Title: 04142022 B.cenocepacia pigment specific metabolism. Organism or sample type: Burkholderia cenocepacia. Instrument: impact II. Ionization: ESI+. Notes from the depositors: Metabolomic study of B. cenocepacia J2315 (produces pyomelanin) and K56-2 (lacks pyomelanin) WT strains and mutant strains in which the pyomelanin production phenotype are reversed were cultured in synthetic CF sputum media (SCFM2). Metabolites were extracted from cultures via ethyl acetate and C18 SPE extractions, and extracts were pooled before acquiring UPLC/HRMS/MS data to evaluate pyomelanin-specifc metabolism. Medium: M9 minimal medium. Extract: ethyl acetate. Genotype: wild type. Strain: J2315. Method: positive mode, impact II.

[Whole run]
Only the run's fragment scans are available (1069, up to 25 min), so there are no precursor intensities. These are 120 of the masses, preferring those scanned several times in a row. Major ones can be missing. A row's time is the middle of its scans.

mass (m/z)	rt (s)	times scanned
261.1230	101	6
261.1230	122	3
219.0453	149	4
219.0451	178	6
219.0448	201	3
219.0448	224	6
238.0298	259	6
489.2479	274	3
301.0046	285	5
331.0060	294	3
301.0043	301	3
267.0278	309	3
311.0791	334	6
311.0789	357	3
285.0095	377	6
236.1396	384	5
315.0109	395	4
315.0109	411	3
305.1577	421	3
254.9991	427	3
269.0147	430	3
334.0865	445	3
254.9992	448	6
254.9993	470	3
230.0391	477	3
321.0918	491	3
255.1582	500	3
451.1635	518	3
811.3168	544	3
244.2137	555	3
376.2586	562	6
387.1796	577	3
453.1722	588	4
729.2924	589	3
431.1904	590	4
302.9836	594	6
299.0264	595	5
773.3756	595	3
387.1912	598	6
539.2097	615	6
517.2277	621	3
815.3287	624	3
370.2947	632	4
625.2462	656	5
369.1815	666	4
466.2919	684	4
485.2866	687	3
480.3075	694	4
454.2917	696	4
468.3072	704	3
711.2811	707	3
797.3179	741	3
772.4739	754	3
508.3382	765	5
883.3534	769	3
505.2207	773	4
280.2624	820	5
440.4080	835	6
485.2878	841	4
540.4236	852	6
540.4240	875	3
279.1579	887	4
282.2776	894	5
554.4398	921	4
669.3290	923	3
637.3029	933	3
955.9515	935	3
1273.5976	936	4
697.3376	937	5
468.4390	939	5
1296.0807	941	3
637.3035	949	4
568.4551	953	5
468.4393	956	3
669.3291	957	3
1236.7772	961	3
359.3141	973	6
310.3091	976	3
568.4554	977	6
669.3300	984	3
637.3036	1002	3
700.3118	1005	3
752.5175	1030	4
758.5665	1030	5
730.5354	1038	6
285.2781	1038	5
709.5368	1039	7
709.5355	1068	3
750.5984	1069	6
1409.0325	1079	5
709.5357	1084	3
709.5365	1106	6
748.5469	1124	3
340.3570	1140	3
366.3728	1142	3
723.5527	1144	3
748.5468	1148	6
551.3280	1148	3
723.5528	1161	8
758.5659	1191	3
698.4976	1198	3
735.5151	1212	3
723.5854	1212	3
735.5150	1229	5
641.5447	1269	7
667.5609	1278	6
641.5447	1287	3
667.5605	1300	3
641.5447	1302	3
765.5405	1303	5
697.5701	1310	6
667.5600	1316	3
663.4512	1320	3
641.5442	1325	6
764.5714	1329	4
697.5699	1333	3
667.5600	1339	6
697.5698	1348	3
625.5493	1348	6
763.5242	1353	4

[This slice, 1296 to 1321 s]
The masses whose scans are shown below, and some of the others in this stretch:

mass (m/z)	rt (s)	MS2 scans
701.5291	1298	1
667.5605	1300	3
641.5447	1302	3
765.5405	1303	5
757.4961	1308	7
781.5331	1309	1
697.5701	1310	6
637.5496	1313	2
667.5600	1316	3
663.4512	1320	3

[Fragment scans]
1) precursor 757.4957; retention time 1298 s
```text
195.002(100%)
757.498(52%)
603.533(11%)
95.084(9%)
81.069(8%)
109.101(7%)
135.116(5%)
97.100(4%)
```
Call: Ion C39H75NaO10P+, likely [M+Na]+ of C39H75O10P; structure open. Likely class: Glycerophospholipids.
Fragment ions: m/z 81.069 C6H9+; m/z 95.084 C7H11+; m/z 97.100 C7H13+; m/z 109.101 C8H13+; m/z 135.116 C10H15+; m/z 195.002 C3H9NaO6P+; m/z 603.533 C37H72NaO4+; m/z 757.498 C39H75NaO10P+ (precursor)

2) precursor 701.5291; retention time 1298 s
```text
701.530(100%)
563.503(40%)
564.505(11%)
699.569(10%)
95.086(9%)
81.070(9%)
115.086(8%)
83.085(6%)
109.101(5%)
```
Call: By mass alone: 115.086 C5H11N2O+, 109.101 C8H13+, 95.086 C7H11+, 83.085 C6H11+, 81.070 C6H9+.

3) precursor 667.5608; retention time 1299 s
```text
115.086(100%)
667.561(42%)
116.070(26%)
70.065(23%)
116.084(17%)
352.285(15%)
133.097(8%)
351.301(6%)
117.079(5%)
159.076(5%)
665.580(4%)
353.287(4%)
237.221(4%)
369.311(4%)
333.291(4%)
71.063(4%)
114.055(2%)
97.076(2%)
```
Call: Ion C39H75N2O6+, likely [M+H]+ of C39H74N2O6; structure open. Likely class: Carboxylic acids and derivatives.
Candidates for C39H74N2O6 [M+H]+, with the chance of each: CCCCCCC=CCCCCCCCC(O)CC(=O)OC(CCCCCCCCCCCCC)CC(=O)NC(CCCN)C(=O)O (in silico) (0.11); other (0.89)
Fragment ions: m/z 70.065 C4H8N+; m/z 115.086 C5H11N2O+; m/z 116.070 C5H10NO2+; m/z 133.097 C5H13N2O2+; m/z 159.076 C6H11N2O3+; m/z 237.221 C16H29O+; m/z 351.301 C21H39N2O2+; m/z 352.285 C21H38NO3+; m/z 667.561 C39H75N2O6+ (precursor)

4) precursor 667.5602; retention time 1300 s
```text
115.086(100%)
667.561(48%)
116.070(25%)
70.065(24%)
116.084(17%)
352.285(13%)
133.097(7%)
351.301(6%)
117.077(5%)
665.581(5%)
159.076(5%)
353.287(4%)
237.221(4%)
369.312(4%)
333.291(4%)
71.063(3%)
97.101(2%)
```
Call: Ion C39H75N2O6+, likely [M+H]+ of C39H74N2O6; structure open. Likely class: Carboxylic acids and derivatives.
Candidates for C39H74N2O6 [M+H]+, with the chance of each: CCCCCCC=CCCCCCCCC(O)CC(=O)OC(CCCCCCCCCCCCC)CC(=O)NC(CCCN)C(=O)O (in silico) (0.11); other (0.89)
Fragment ions: m/z 70.065 C4H8N+; m/z 115.086 C5H11N2O+; m/z 116.070 C5H10NO2+; m/z 133.097 C5H13N2O2+; m/z 159.076 C6H11N2O3+; m/z 351.301 C21H39N2O2+; m/z 352.285 C21H38NO3+; m/z 667.561 C39H75N2O6+ (precursor)

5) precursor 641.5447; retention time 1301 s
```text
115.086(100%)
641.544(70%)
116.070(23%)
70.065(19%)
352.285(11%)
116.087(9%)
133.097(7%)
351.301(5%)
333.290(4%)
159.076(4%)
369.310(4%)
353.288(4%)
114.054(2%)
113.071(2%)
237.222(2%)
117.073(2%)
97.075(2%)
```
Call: Ion C37H73N2O6+, likely [M+H]+ of C37H72N2O6; structure open.
Fragment ions: m/z 70.065 C4H8N+; m/z 115.086 C5H11N2O+; m/z 116.070 C5H10NO2+; m/z 133.097 C5H13N2O2+; m/z 333.290 C21H37N2O+; m/z 351.301 C21H39N2O2+; m/z 352.285 C21H38NO3+; m/z 641.544 C37H73N2O6+ (precursor)

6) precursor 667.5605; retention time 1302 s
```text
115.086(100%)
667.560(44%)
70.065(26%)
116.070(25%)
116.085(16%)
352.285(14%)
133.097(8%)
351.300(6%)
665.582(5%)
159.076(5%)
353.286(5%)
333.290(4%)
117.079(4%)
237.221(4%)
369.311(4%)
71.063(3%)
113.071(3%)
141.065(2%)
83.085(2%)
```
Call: Ion C39H75N2O6+, likely [M+H]+ of C39H74N2O6; structure open. Likely class: Carboxylic acids and derivatives.
Candidates for C39H74N2O6 [M+H]+, with the chance of each: CCCCCCC=CCCCCCCCC(O)CC(=O)OC(CCCCCCCCCCCCC)CC(=O)NC(CCCN)C(=O)O (in silico) (0.11); other (0.89)
Fragment ions: m/z 70.065 C4H8N+; m/z 115.086 C5H11N2O+; m/z 116.070 C5H10NO2+; m/z 133.097 C5H13N2O2+; m/z 159.076 C6H11N2O3+; m/z 333.290 C21H37N2O+; m/z 351.300 C21H39N2O2+; m/z 352.285 C21H38NO3+; m/z 667.560 C39H75N2O6+ (precursor)

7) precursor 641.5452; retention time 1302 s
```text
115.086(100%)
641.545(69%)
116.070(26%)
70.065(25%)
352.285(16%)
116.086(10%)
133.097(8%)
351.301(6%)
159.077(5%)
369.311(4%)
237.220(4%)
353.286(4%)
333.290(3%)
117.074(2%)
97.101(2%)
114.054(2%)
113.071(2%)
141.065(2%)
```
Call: Ion C37H73N2O6+, likely [M+H]+ of C37H72N2O6; structure open. Likely class: Carboxylic acids and derivatives.
Fragment ions: m/z 70.065 C4H8N+; m/z 115.086 C5H11N2O+; m/z 116.070 C5H10NO2+; m/z 133.097 C5H13N2O2+; m/z 159.077 C6H11N2O3+; m/z 351.301 C21H39N2O2+; m/z 352.285 C21H38NO3+; m/z 369.311 C21H41N2O3+; m/z 641.545 C37H73N2O6+ (precursor)

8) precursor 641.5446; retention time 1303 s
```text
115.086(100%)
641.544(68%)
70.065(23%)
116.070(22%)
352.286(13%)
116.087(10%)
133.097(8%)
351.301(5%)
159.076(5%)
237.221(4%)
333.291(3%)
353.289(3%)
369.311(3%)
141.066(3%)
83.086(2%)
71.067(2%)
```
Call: Ion C37H73N2O6+, likely [M+H]+ of C37H72N2O6; structure open.
Fragment ions: m/z 70.065 C4H8N+; m/z 115.086 C5H11N2O+; m/z 116.070 C5H10NO2+; m/z 133.097 C5H13N2O2+; m/z 159.076 C6H11N2O3+; m/z 237.221 C16H29O+; m/z 351.301 C21H39N2O2+; m/z 352.286 C21H38NO3+; m/z 641.544 C37H73N2O6+ (precursor)

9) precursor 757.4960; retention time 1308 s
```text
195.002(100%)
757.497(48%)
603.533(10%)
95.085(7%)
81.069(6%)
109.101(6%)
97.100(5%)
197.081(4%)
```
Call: Ion C39H75NaO10P+, likely [M+Na]+ of C39H75O10P; structure open. Likely class: Glycerophospholipids.
Fragment ions: m/z 81.069 C6H9+; m/z 95.085 C7H11+; m/z 97.100 C7H13+; m/z 109.101 C8H13+; m/z 195.002 C3H9NaO6P+; m/z 197.081 C10H13O4+; m/z 603.533 C37H72NaO4+; m/z 757.497 C39H75NaO10P+ (precursor)

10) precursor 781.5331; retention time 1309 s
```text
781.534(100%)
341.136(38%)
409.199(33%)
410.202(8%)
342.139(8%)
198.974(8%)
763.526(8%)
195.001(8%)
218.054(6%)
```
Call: Tentative composition C42H79NaO9P+.
Fragment ions: m/z 195.001 C3H9NaO6P+; m/z 763.526 C42H77NaO8P+; m/z 781.534 C42H79NaO9P+ (precursor)

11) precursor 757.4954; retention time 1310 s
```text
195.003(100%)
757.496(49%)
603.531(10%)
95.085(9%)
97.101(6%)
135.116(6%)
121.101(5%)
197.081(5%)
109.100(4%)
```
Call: Ion C39H75NaO10P+, likely [M+Na]+ of C39H75O10P; structure open. Likely class: Glycerophospholipids.
Fragment ions: m/z 95.085 C7H11+; m/z 97.101 C7H13+; m/z 121.101 C9H13+; m/z 135.116 C10H15+; m/z 195.003 C3H9NaO6P+; m/z 197.081 C10H13O4+; m/z 603.531 C37H72NaO4+; m/z 757.496 C39H75NaO10P+ (precursor)

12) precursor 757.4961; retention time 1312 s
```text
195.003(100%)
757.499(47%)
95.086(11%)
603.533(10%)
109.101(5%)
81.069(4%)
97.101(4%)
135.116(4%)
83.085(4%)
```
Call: Ion C39H75NaO10P+, likely [M+Na]+ of C39H75O10P; structure open. Likely class: Glycerophospholipids.
Fragment ions: m/z 81.069 C6H9+; m/z 95.086 C7H11+; m/z 97.101 C7H13+; m/z 109.101 C8H13+; m/z 135.116 C10H15+; m/z 195.003 C3H9NaO6P+; m/z 603.533 C37H72NaO4+; m/z 757.499 C39H75NaO10P+ (precursor)

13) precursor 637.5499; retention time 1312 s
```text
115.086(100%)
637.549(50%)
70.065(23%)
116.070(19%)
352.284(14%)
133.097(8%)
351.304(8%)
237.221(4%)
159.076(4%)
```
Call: Ion C38H73N2O5+, likely [M+H]+ of C38H72N2O5; structure open. Likely class: Carboxylic acids and derivatives.
Candidates for C38H72N2O5 [M+H]+, with the chance of each: CCCCCCCCC=CCCCCCCCC(=O)OC(CCCCCCC)CCCCCCC(=O)NC(CCCN)C(=O)O (0.12); CCCCCCC=CCCCCCCCC(=O)OC(CCCCCCCC)CCCCCCCC(=O)NC(CCCN)C(=O)O (0.04); CCCCCCCCC=CCCCCCCCC(=O)OC(CCCCCCCCCCCC)CC(=O)NC(CCCN)C(=O)O (in silico) (0.04); CCCCCCCCC=CCCCCCCCCCC(=O)OC(CCCCCC)CCCCCC(=O)NC(CCCN)C(=O)O (0.03); other (0.77)
Fragment ions: m/z 70.065 C4H8N+; m/z 115.086 C5H11N2O+; m/z 116.070 C5H10NO2+; m/z 133.097 C5H13N2O2+; m/z 159.076 C6H11N2O3+; m/z 237.221 C16H29O+; m/z 352.284 C21H38NO3+; m/z 637.549 C38H73N2O5+ (precursor)

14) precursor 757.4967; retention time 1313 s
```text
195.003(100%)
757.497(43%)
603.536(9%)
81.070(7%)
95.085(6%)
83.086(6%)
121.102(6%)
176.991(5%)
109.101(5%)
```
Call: Ion C39H75NaO10P+, likely [M+Na]+ of C39H75O10P; structure open. Likely class: Glycerophospholipids.
Fragment ions: m/z 81.070 C6H9+; m/z 83.086 C6H11+; m/z 95.085 C7H11+; m/z 109.101 C8H13+; m/z 121.102 C9H13+; m/z 176.991 C3H7NaO5P+; m/z 195.003 C3H9NaO6P+; m/z 757.497 C39H75NaO10P+ (precursor)

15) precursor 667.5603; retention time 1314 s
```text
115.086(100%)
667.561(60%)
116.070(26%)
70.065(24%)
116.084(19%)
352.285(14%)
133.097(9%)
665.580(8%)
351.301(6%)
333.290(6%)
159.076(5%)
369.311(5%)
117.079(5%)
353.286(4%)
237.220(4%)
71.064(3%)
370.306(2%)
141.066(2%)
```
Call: Ion C39H75N2O6+, likely [M+H]+ of C39H74N2O6; structure open. Likely class: Carboxylic acids and derivatives.
Candidates for C39H74N2O6 [M+H]+, with the chance of each: CCCCCCC=CCCCCCCCC(O)CC(=O)OC(CCCCCCCCCCCCC)CC(=O)NC(CCCN)C(=O)O (in silico) (0.11); other (0.89)
Fragment ions: m/z 70.065 C4H8N+; m/z 115.086 C5H11N2O+; m/z 116.070 C5H10NO2+; m/z 133.097 C5H13N2O2+; m/z 159.076 C6H11N2O3+; m/z 333.290 C21H37N2O+; m/z 351.301 C21H39N2O2+; m/z 352.285 C21H38NO3+; m/z 369.311 C21H41N2O3+; m/z 667.561 C39H75N2O6+ (precursor)

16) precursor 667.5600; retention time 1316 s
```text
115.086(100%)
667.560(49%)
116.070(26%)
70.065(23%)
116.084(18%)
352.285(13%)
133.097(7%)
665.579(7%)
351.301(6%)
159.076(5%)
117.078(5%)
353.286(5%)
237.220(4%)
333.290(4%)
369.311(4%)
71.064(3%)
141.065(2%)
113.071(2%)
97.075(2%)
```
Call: Ion C39H75N2O6+, likely [M+H]+ of C39H74N2O6; structure open. Likely class: Carboxylic acids and derivatives.
Candidates for C39H74N2O6 [M+H]+, with the chance of each: CCCCCCC=CCCCCCCCC(O)CC(=O)OC(CCCCCCCCCCCCC)CC(=O)NC(CCCN)C(=O)O (in silico) (0.11); other (0.89)
Fragment ions: m/z 70.065 C4H8N+; m/z 115.086 C5H11N2O+; m/z 116.070 C5H10NO2+; m/z 133.097 C5H13N2O2+; m/z 159.076 C6H11N2O3+; m/z 351.301 C21H39N2O2+; m/z 352.285 C21H38NO3+; m/z 667.560 C39H75N2O6+ (precursor)

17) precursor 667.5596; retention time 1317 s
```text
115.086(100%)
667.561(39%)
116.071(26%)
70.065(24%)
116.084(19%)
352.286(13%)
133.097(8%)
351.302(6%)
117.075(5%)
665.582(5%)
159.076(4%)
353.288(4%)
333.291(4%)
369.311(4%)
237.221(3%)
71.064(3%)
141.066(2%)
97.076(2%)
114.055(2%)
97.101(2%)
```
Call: Ion C39H75N2O6+, likely [M+H]+ of C39H74N2O6; structure open. Likely class: Carboxylic acids and derivatives.
Candidates for C39H74N2O6 [M+H]+, with the chance of each: CCCCCCC=CCCCCCCCC(O)CC(=O)OC(CCCCCCCCCCCCC)CC(=O)NC(CCCN)C(=O)O (in silico) (0.11); other (0.89)
Fragment ions: m/z 70.065 C4H8N+; m/z 115.086 C5H11N2O+; m/z 116.071 C5H10NO2+; m/z 133.097 C5H13N2O2+; m/z 159.076 C6H11N2O3+; m/z 352.286 C21H38NO3+; m/z 667.561 C39H75N2O6+ (precursor)

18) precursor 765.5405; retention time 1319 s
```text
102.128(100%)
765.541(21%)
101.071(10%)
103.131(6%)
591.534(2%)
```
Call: By mass alone: 102.128 C6H16N+, 101.071 C4H9N2O+.

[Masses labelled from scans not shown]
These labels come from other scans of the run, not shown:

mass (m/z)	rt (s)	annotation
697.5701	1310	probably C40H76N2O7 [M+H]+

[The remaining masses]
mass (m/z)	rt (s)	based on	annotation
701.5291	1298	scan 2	unknown
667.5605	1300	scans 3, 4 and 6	probably C39H74N2O6 [M+H]+
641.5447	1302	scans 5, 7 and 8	probably C37H72N2O6 [M+H]+
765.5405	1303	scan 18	unknown
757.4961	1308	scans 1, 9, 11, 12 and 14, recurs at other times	probably C39H75O10P [M+Na]+ (perhaps background, or a peak's tail)
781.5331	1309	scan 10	tentatively C42H79NaO9P+
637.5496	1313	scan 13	probably C38H72N2O5 [M+H]+
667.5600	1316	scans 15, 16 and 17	probably C39H74N2O6 [M+H]+
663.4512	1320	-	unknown